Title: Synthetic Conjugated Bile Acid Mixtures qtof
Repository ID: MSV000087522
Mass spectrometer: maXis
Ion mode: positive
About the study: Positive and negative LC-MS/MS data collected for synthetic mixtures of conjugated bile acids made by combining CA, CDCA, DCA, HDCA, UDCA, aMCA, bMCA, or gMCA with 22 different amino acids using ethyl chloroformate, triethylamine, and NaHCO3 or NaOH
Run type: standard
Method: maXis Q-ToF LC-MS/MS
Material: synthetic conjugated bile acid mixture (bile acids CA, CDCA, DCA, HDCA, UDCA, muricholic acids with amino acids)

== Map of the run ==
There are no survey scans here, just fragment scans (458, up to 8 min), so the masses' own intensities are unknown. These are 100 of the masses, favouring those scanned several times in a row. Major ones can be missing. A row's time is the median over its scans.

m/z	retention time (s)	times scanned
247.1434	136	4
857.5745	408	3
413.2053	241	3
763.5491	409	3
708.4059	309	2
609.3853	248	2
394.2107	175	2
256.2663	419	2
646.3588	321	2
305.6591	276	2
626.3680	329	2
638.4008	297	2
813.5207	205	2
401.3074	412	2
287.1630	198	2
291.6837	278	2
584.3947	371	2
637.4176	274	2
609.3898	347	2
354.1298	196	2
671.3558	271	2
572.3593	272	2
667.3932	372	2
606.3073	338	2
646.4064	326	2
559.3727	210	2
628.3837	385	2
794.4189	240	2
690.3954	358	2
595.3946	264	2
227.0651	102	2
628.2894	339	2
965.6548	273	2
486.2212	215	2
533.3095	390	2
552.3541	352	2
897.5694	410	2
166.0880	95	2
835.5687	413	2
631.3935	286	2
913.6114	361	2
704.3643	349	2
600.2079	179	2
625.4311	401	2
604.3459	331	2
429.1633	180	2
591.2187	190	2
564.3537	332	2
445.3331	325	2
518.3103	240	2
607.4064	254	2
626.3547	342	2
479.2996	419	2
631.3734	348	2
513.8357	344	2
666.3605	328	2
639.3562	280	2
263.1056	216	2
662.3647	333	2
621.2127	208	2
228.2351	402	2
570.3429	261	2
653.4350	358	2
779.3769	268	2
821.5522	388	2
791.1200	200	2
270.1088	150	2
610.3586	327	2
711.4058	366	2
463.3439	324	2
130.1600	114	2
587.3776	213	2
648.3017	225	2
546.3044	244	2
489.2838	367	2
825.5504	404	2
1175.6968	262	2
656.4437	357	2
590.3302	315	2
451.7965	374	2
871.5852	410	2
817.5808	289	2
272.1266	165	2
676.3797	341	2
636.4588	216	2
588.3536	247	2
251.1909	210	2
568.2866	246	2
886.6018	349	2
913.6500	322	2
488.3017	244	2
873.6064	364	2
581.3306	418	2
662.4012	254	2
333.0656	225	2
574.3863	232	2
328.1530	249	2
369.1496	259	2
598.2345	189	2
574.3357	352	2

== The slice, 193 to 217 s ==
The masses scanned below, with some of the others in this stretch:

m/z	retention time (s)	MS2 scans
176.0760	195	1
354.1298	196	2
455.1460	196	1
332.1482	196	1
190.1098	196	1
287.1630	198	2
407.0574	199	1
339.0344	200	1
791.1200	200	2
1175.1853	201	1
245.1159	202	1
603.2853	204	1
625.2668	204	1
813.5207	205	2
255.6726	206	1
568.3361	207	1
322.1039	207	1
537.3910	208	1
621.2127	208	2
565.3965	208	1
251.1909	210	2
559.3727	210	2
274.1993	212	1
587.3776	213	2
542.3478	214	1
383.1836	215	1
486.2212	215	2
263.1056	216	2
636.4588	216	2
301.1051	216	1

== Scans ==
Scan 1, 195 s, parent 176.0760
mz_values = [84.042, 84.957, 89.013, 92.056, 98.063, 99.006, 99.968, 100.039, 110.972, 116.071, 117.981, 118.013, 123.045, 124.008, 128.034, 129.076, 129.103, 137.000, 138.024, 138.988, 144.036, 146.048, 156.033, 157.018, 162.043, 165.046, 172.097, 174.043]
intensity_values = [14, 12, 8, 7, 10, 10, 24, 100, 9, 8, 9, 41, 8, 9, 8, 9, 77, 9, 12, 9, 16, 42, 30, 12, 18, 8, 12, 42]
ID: Fragments with one fitting formula: 116.071 C5H10NO2+.

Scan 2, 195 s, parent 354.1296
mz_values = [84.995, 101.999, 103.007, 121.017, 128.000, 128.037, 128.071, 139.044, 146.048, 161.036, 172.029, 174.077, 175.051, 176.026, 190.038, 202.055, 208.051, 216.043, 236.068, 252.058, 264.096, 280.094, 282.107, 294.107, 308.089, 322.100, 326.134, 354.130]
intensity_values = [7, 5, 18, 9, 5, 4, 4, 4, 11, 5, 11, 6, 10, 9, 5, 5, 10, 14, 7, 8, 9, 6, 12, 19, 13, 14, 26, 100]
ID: Ion formula probably C13H21N3NaO7+. Another ion of the same compound would help confirm this.
Peak formulas, by exact mass:
- 354.130 precursor
- 326.134 C12H21N3NaO6+ loss of CO
- 322.100 C12H17N3NaO6+ loss of CH4O
- 308.089 C11H15N3NaO6+ loss of C2H6O
- 294.107 C11H17N3NaO5+ loss of C2H4O2
- 264.096 C10H15N3NaO4+ loss of C3H6O3
- 252.058 C8H11N3NaO5+
- 236.068 C10H10N3O4+
- 174.077 C7H12NO4+
- 128.071 C6H10NO2+

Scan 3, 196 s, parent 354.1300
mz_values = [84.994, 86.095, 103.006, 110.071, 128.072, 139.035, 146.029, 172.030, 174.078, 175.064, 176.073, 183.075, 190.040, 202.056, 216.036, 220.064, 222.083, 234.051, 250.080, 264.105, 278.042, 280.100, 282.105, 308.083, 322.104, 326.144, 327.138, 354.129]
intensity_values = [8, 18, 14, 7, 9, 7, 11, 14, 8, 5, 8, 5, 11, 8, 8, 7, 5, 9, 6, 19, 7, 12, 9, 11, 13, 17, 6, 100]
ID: C13H21N3NaO7+; most likely C13H21N3O7 as [M+Na]+. No structure assigned. Another ion of the same compound would help confirm this.
Peak formulas, by exact mass:
- 354.129 precursor
- 322.104 C12H17N3NaO6+ loss of CH4O
- 282.105 C10H17N3NaO5+ loss of C3H4O2
- 250.080 C9H13N3NaO4+
- 220.064 C11H10NO4+
- 183.075 C6H12N2NaO3+
- 176.073 C10H10NO2+
- 174.078 C7H12NO4+
- 128.072 C6H10NO2+
- 110.071 C5H8N3+
- 86.095 C5H12N+
- 84.994 C3HO3+

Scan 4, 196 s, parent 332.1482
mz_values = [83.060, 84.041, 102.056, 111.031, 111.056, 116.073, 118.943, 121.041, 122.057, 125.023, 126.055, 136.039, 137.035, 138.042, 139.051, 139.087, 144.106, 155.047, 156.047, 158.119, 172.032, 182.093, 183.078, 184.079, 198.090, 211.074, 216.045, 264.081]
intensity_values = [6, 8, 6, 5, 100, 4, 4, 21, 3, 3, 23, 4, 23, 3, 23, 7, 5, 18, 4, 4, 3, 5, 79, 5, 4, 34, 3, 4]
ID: Elutes with scan 3, and the two masses fit one molecule, C13H21N3O7, as [M+Na]+ there and [M+H]+ here. That would make the ion C13H22N3O7+.
Peak formulas, by exact mass:
- 183.078 C8H11N2O3+
- 182.093 C8H12N3O2+
- 156.047 C10H6NO+
- 155.047 C6H7N2O3+
- 139.087 C7H11N2O+
- 139.051 C6H7N2O2+
- 137.035 C6H5N2O2+
- 126.055 C6H8NO2+
- 121.041 C6H5N2O+
- 111.056 C5H7N2O+
- 102.056 C4H8NO2+
- 83.060 C4H7N2+

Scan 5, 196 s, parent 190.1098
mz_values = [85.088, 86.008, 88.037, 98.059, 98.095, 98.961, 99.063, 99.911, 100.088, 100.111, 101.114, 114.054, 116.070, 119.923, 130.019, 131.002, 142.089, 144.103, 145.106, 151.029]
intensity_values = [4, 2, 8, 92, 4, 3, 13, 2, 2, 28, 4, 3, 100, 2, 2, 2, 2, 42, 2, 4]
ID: Formula candidates: C8H16NO4+, score 0.52. If right, neutral C8H15NO4, [M+H]+. Assuming C8H16NO4+: peaks explained: 144.103 C7H14NO2+, 116.070 C5H10NO2+, 100.111 C6H14N+, 98.059 C5H8NO+.

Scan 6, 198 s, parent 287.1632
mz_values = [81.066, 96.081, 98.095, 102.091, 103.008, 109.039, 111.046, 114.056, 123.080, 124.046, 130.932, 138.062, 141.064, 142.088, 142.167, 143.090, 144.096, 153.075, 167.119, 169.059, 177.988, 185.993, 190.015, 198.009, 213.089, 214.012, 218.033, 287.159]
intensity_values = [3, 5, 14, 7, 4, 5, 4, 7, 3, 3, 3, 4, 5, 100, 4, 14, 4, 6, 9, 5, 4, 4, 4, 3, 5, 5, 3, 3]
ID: Fragments with one fitting formula: 114.056 C5H8NO2+, 98.095 C6H12N+. Formula candidates: C13H23N2O5+, score 0.16.

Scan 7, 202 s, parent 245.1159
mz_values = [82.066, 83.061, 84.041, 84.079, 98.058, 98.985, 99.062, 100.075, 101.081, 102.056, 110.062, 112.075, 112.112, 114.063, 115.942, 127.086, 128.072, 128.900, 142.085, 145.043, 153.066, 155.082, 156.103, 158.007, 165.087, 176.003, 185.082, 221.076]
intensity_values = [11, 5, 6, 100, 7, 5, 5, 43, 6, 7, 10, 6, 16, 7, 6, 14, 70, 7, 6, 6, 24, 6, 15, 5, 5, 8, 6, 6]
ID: Ion formula C10H17N2O5+; adduct and structure open.
Peak formulas, by exact mass:
- 185.082 C9H13O4+ loss of CH4N2O
- 165.087 C5H13N2O4+ loss of C5H4O
- 156.103 C8H14NO2+ loss of C2H3NO3
- 155.082 C7H11N2O2+ loss of C3H6O3
- 153.066 C7H9N2O2+ loss of C3H8O3
- 128.072 C6H10NO2+
- 127.086 C6H11N2O+
- 112.112 C7H14N+
- 112.075 C6H10NO+
- 110.062 C6H8NO+
- 102.056 C4H8NO2+
- 100.075 C5H10NO+
- 83.061 C4H7N2+
- 82.066 C5H8N+

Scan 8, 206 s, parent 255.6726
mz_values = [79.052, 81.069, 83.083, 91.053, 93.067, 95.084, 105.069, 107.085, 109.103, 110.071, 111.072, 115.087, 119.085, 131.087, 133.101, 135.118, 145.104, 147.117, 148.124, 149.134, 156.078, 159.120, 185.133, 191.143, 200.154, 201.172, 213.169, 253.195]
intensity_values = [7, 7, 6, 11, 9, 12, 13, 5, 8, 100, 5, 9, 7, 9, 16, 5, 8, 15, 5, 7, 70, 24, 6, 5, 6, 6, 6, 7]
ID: Unassigned.

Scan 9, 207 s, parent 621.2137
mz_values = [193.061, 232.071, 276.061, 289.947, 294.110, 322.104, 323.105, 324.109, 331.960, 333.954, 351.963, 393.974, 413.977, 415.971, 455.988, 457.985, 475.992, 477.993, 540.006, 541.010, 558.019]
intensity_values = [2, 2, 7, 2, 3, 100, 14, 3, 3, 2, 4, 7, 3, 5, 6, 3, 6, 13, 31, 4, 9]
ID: Ion formula probably C34H34N2NaO8+.

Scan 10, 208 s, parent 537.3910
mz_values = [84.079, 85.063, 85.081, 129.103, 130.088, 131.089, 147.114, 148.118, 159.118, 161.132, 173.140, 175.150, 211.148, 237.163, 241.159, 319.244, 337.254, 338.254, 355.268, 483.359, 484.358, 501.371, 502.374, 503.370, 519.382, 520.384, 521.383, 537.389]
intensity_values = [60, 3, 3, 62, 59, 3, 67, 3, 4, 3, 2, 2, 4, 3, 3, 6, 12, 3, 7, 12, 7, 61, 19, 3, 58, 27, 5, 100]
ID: C30H53N2O6+; most likely C30H52N2O6 as [M+H]+. No structure assigned.
Peak formulas, by exact mass:
- 537.389 precursor
- 519.382 C30H51N2O5+ loss of H2O
- 501.371 C30H49N2O4+ loss of 2 H2O
- 483.359 C30H47N2O3+ loss of 3 H2O
- 338.254 C16H36NO6+
- 337.254 C19H33N2O3+
- 241.159 C17H21O+
- 161.132 C12H17+
- 159.118 C12H15+
- 147.114 C6H15N2O2+
- 130.088 C6H12NO2+
- 129.103 C6H13N2O+
- 84.079 C5H10N+

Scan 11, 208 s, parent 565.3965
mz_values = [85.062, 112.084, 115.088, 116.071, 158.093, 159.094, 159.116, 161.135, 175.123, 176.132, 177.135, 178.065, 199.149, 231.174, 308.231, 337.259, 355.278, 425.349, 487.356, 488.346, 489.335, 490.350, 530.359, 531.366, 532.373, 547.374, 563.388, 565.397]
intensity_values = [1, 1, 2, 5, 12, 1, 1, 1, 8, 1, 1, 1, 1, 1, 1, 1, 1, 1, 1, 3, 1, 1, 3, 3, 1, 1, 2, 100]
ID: Ion formula C30H53N4O6+; adduct and structure open.
Peak formulas, by exact mass:
- 565.397 precursor
- 530.359 C30H48N3O5+ loss of H2O + NH3
- 490.350 C29H48NO5+ loss of CH5N3O
- 489.335 C28H45N2O5+ loss of C2H8N2O
- 488.346 C28H46N3O4+ loss of C2H7NO2
- 425.349 C23H45N4O3+
- 355.278 C23H35N2O+
- 199.149 C15H19+
- 178.065 C13H8N+
- 177.135 C6H17N4O2+
- 175.123 C11H15N2+
- 161.135 C12H17+
- 159.116 C12H15+
- 158.093 C6H12N3O2+
- 116.071 C5H10NO2+
- 115.088 C5H11N2O+

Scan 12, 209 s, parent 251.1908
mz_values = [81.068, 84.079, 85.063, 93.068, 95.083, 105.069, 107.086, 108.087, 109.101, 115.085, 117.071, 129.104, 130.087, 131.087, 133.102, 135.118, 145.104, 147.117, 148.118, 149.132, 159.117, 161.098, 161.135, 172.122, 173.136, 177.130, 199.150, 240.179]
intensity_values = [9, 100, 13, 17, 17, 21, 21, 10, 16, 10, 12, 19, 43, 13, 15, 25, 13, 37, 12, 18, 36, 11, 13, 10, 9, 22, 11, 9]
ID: No confident match or formula.

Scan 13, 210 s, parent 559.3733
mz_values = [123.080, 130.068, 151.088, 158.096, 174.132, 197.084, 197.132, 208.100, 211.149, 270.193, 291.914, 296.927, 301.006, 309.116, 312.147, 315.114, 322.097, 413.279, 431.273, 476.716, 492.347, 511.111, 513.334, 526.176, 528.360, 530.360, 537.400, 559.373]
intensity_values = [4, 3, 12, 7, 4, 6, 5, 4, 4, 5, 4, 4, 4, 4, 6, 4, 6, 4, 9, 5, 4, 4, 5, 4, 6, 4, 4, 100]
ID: Appears at about the same time as scan 10, and together they fit one molecule, C30H52N2O6, as [M+H]+ there and [M+Na]+ here. The ion is then C30H52N2NaO6+.

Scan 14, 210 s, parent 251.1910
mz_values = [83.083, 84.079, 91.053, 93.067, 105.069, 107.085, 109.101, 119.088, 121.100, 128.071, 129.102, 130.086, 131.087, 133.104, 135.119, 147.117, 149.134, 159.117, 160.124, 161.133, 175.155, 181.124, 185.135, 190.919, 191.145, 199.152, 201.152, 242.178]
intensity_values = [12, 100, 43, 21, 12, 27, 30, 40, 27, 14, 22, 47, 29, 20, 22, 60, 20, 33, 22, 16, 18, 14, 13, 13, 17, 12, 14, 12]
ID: Unassigned.

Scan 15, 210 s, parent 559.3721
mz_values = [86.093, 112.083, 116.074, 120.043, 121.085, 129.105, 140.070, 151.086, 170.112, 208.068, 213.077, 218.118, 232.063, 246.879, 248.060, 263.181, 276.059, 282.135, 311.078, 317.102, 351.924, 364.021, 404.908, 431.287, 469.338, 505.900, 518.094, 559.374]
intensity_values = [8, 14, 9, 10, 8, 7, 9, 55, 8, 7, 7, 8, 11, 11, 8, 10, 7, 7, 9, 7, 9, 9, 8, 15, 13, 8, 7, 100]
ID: Comes out with scan 10, and the two masses fit one molecule, C30H52N2O6, as [M+H]+ there and [M+Na]+ here. So this ion is probably C30H52N2NaO6+.
Peak formulas, by exact mass:
- 559.374 precursor
- 317.102 C15H18NaO6+
- 232.063 C12H10NO4+
- 121.085 C5H13O3+
- 120.043 C5H7NNaO+
Structure candidates for C30H52N2O6 [M+Na]+, most likely first:
- Lys-bMCA, CC(CCC(=O)NC(CCCCN)C(=O)O)C1CCC2C3C(O)C(O)C4CC(O)CCC4(C)C3CCC12C (in silico) (0.10)
- something else (0.90)

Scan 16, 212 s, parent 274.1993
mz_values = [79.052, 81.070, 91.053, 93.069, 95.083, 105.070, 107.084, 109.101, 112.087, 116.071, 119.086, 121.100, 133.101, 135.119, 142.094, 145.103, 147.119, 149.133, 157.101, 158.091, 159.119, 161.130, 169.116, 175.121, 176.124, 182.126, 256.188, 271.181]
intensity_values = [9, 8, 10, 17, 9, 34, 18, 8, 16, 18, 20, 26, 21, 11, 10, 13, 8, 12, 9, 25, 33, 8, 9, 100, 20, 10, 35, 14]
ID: Losses from the precursor: H2O to 256.188. Fragments with one fitting formula: 116.071 C5H10NO2+.

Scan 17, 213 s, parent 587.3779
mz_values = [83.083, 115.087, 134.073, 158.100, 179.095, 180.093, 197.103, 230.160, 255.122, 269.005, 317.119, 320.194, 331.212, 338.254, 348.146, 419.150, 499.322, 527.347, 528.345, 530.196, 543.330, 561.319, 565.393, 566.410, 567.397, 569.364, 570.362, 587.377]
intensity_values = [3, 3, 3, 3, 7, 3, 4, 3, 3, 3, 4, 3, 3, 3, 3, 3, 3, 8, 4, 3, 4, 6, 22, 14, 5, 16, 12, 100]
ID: Ion formula probably C30H52N4NaO6+.

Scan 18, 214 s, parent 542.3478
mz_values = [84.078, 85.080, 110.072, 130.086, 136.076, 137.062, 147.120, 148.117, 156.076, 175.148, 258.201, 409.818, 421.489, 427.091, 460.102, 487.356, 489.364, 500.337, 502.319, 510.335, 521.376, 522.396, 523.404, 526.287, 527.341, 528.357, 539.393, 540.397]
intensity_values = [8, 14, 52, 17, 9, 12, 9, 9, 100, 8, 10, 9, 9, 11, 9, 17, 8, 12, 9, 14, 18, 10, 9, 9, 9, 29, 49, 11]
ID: Ion formula probably C30H49NNaO6+. Another ion of the same compound would help confirm this.
Peak formulas, by exact mass:
- 500.337 C28H47NNaO5+ loss of C2H2O
- 489.364 C30H49O5+ loss of NNaO
- 137.062 C8H9O2+
- 130.086 C6H12NO2+

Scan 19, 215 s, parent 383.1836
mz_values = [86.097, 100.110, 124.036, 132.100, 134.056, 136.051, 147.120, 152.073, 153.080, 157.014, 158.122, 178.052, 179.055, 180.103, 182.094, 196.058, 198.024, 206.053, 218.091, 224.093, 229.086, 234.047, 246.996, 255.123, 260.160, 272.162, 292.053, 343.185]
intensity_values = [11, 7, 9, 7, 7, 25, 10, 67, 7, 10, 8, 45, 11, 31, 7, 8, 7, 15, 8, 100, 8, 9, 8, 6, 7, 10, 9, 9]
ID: Losses from the precursor: C8H13NO5 to 180.103. Fragments with one fitting formula: 86.097 C5H12N+.

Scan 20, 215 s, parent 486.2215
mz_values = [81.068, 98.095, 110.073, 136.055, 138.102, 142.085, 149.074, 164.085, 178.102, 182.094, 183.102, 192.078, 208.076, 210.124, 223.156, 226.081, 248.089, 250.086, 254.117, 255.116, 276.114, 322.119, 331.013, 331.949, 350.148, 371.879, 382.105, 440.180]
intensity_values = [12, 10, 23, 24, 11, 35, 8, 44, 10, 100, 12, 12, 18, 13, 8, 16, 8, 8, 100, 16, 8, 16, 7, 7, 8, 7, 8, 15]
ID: Losses from the precursor: C2H6O to 440.180.

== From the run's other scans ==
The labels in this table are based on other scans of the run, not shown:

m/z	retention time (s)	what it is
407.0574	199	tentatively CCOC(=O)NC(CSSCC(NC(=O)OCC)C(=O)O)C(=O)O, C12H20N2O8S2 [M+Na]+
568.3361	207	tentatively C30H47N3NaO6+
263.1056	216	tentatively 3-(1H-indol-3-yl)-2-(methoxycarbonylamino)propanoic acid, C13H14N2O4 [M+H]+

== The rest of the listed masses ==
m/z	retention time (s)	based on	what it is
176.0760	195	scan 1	unknown
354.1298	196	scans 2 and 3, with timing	probably [M+Na]+ of the molecule that gives 332.1482 (C13H21N3O7)
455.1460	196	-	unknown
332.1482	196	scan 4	probably C13H21N3O7 [M+H]+
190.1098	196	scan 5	unknown
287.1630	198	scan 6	unknown
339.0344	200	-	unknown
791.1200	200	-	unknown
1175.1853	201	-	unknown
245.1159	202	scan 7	C10H17N2O5+
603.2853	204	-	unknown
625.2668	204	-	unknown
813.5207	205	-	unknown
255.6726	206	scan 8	unknown
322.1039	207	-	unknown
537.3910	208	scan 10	probably C30H52N2O6 [M+H]+
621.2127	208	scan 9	tentatively C34H34N2NaO8+
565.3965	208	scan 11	C30H53N4O6+
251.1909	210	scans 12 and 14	unknown
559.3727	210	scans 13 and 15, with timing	probably [M+Na]+ of the molecule that gives 537.3910 (C30H52N2O6)
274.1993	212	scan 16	unknown
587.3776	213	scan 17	tentatively C30H52N4NaO6+
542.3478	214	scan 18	tentatively C30H49NNaO6+
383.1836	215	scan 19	unknown
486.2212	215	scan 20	unknown
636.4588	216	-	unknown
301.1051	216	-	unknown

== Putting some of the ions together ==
- At 196 s, 2 masses probably come from one molecule, C13H21N3O7: 332.1482 [M+H]+ and 354.1298 [M+Na]+.
- At 208 s, 2 masses probably come from one molecule, C30H52N2O6: 537.3910 [M+H]+ and 559.3727 [M+Na]+.